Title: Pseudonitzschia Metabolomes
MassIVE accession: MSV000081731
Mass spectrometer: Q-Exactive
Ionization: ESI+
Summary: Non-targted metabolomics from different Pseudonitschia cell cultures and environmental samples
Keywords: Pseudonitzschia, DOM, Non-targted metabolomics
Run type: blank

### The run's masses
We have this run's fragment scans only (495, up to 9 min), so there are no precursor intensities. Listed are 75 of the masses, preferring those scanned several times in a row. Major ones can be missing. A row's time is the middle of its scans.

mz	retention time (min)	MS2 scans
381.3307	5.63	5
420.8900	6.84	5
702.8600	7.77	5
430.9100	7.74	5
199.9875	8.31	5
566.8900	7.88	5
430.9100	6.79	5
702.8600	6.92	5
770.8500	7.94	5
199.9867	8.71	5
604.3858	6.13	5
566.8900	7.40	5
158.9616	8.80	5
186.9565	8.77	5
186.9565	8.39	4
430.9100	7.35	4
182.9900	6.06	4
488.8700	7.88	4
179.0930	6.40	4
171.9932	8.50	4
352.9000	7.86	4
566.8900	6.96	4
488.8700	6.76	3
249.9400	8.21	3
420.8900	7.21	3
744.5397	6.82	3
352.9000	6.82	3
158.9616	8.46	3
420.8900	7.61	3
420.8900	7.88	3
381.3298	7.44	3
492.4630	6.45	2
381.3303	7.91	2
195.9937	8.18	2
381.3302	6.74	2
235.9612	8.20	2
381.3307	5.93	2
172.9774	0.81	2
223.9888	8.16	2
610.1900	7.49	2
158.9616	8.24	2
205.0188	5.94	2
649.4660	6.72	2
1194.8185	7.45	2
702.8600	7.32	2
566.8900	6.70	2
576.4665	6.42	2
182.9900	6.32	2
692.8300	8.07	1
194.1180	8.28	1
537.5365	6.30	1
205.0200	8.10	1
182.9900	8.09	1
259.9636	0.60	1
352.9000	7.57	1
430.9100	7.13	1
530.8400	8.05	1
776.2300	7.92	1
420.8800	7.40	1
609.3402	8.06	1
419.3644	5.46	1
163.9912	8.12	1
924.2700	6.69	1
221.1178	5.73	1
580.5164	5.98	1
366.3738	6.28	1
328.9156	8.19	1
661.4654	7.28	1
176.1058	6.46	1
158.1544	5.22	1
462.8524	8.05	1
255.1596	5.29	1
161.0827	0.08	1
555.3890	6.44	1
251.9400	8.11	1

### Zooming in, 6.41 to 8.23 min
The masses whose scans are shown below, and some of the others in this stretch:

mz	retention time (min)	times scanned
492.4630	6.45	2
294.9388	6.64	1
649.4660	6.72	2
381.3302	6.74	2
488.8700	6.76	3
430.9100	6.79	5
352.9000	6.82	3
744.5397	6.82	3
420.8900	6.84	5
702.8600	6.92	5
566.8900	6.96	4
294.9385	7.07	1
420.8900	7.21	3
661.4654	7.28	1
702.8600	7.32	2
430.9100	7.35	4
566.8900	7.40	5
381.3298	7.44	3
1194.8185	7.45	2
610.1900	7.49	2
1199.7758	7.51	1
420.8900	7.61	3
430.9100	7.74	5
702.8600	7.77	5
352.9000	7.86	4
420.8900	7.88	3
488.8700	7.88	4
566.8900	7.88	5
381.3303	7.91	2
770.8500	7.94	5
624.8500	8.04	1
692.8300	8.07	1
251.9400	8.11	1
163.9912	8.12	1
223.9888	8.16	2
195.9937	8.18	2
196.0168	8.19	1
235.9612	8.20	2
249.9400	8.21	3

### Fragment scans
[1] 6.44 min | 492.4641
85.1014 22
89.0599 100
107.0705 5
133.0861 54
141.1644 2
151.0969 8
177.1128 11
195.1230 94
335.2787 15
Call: Ion formula probably C28H62NO5+. Likely class: Organooxygen compounds.
Candidates for C28H58O5 [M+NH4]+, with the chance of each:
- 1-[2-[2-[2-(2-decoxyethoxy)ethoxy]ethoxy]ethoxy]decane, CCCCCCCCCCOCCOCCOCCOCCOCCCCCCCCCC (0.27)
- not listed (0.73)
Peak assignments:
- 85.1014 C6H13+
- 107.0705 C4H11O3+
- 151.0969 C6H15O4+
- 195.1230 C8H19O5+
- 335.2787 C18H39O5+

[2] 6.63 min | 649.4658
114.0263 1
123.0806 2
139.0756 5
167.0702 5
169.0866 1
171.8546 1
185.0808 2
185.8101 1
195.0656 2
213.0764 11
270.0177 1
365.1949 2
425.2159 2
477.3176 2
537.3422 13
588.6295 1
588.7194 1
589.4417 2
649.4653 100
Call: Ion C36H66NaO8+, likely [M+Na]+ of C36H66O8; structure open. Likely class: Carboxylic acids and derivatives.
Peak assignments:
- 123.0806 C8H11O+
- 139.0756 C8H11O2+
- 167.0702 C9H11O3+
- 169.0866 C9H13O3+
- 185.0808 C9H13O4+
- 195.0656 C10H11O4+
- 213.0764 C10H13O5+
- 365.1949 C18H30NaO6+
- 425.2159 C20H34NaO8+
- 477.3176 C26H46NaO6+
- 537.3422 C28H50NaO8+
- 649.4653 C36H66NaO8+ precursor

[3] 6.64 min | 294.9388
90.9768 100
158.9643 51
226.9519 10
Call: Likely salt cluster ion.

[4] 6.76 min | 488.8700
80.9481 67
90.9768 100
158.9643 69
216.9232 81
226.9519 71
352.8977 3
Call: Likely inorganic or metal-containing ion.

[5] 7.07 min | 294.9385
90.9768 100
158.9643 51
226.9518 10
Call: Likely salt cluster ion.

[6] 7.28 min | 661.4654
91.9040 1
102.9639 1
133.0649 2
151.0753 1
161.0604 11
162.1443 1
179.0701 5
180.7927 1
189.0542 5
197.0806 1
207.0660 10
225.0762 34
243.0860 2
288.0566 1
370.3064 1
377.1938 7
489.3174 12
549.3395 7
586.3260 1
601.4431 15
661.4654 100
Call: Ion formula probably C37H66NaO8+. This ion alone may not settle the call.
Peak assignments:
- 133.0649 C9H9O+
- 151.0753 C9H11O2+
- 161.0604 C10H9O2+
- 179.0701 C10H11O3+
- 189.0542 C11H9O3+
- 207.0660 C11H11O4+
- 225.0762 C11H13O5+
- 243.0860 C11H15O6+
- 377.1938 C19H30NaO6+
- 489.3174 C27H46NaO6+
- 549.3395 C29H50NaO8+
- 601.4431 C35H62NaO6+ (loss of C2H4O2)
- 661.4654 C37H66NaO8+ precursor

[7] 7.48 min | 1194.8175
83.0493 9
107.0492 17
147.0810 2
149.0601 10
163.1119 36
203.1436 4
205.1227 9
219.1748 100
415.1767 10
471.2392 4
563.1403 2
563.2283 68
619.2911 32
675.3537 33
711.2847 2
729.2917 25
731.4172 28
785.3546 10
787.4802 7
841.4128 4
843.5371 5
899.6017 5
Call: [M+NH4]+ of C73H108O12, probably Antioxidant 1010, CC(C)(C)c1cc(CCC(=O)OCC(COC(=O)CCc2cc(C(C)(C)C)c(O)c(C(C)(C)C)c2)(COC(=O)CCc2cc(C(C)(C)C)c(O)c(C(C)(C)C)c2)COC(=O)CCc2cc(C(C)(C)C)c(O)c(C(C)(C)C)c2)cc(C(C)(C)C)c1O.
Candidates for C73H108O12 [M+NH4]+, with the chance of each:
- Antioxidant 1010, CC(C)(C)c1cc(CCC(=O)OCC(COC(=O)CCc2cc(C(C)(C)C)c(O)c(C(C)(C)C)c2)(COC(=O)CCc2cc(C(C)(C)C)c(O)c(C(C)(C)C)c2)COC(=O)CCc2cc(C(C)(C)C)c(O)c(C(C)(C)C)c2)cc(C(C)(C)C)c1O (0.85)
- not listed (0.15)
Peak assignments:
- 83.0493 C5H7O+
- 107.0492 C7H7O+ hydroxybenzyl
- 149.0601 C9H9O2+
- 163.1119 C11H15O+
- 203.1436 C14H19O+
- 205.1227 C13H17O2+
- 219.1748 C15H23O+ from *Cc1cc(C(C)(C)C)c(O)c(C(C)(C)C)c1
- 415.1767 C23H27O7+
- 471.2392 C27H35O7+
- 675.3537 C40H51O9+
- 729.2917 C41H45O12+
- 731.4172 C44H59O9+
- 785.3546 C45H53O12+
- 787.4802 C48H67O9+
- 899.6017 C56H83O9+

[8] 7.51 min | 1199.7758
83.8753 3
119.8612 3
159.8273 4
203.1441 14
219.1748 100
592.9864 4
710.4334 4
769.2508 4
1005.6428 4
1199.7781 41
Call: Appears at about the same time as scan 7, and the two masses fit one molecule, C73H108O12, as [M+NH4]+ there and [M+Na]+ here. Tentatively Antioxidant 1010, CC(C)(C)c1cc(CCC(=O)OCC(COC(=O)CCc2cc(C(C)(C)C)c(O)c(C(C)(C)C)c2)(COC(=O)CCc2cc(C(C)(C)C)c(O)c(C(C)(C)C)c2)COC(=O)CCc2cc(C(C)(C)C)c(O)c(C(C)(C)C)c2)cc(C(C)(C)C)c1O (C73H108O12, [M+Na]+). Likely class: Carboxylic acids and derivatives.
Peak assignments:
- 203.1441 C14H19O+
- 219.1748 C15H23O+
- 1199.7781 C73H108NaO12+ precursor

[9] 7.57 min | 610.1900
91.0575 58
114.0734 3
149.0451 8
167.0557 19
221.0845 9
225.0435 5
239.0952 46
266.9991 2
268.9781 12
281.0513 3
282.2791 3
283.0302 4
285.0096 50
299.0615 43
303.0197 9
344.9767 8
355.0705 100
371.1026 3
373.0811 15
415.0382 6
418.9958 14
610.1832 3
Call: Likely siloxane background ion.

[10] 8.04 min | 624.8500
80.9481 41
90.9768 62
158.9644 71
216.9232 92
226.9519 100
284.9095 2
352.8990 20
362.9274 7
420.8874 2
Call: Likely inorganic or metal-containing ion.

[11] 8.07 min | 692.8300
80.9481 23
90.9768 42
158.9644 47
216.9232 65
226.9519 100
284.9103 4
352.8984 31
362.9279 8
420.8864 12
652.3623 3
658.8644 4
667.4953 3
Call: Likely inorganic or metal-containing ion.

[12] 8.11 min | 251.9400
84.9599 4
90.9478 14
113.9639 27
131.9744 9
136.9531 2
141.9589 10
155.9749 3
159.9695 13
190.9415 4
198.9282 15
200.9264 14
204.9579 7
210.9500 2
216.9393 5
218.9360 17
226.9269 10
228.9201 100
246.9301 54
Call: Likely inorganic or metal-containing ion.

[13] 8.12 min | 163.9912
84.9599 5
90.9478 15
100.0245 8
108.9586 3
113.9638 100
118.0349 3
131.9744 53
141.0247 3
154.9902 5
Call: Likely inorganic or metal-containing ion.

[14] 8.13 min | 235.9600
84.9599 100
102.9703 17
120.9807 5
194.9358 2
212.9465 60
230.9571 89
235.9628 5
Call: Likely inorganic or metal-containing ion.

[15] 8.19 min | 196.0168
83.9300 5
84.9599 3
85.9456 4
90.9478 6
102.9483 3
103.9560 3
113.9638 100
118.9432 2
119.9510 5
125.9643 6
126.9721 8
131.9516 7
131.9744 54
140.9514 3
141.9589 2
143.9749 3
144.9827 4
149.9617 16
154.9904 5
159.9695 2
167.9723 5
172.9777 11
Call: Likely inorganic or metal-containing ion.

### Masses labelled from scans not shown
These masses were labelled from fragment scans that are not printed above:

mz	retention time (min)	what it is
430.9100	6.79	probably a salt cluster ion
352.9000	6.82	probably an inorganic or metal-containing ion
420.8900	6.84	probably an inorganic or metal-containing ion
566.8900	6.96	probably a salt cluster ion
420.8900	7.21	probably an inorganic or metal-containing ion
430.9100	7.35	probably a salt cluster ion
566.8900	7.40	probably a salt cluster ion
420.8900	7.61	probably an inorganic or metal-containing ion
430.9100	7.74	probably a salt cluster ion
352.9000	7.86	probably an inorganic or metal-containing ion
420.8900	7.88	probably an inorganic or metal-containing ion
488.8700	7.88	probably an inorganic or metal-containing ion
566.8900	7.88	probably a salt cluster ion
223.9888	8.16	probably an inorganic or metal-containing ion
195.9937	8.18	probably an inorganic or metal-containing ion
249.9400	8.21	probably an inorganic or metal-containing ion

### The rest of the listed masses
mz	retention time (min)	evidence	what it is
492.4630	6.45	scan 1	tentatively C28H62NO5+
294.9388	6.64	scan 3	probably a salt cluster ion
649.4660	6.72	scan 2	probably C36H66O8 [M+Na]+
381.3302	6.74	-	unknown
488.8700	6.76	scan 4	probably an inorganic or metal-containing ion
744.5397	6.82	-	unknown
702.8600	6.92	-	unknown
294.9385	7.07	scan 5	probably a salt cluster ion
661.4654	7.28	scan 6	tentatively C37H66NaO8+
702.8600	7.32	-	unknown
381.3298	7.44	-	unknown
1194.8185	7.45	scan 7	likely Antioxidant 1010, C73H108O12 [M+NH4]+, usually a lab contaminant
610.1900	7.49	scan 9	probably a siloxane background ion
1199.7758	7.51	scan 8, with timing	probably [M+Na]+ of the molecule that gives 1194.8185 (likely Antioxidant 1010), usually a lab contaminant
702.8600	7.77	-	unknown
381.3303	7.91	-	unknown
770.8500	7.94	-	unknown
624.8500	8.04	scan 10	probably an inorganic or metal-containing ion
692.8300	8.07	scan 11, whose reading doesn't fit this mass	unknown
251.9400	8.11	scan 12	probably an inorganic or metal-containing ion
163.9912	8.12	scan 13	probably an inorganic or metal-containing ion
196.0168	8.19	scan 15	probably an inorganic or metal-containing ion
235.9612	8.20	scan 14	probably an inorganic or metal-containing ion

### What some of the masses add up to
- At 7.45 min, 2 masses probably come from one molecule, likely Antioxidant 1010 (C73H108O12), usually a lab contaminant: 1194.8185 [M+NH4]+ and 1199.7758 [M+Na]+.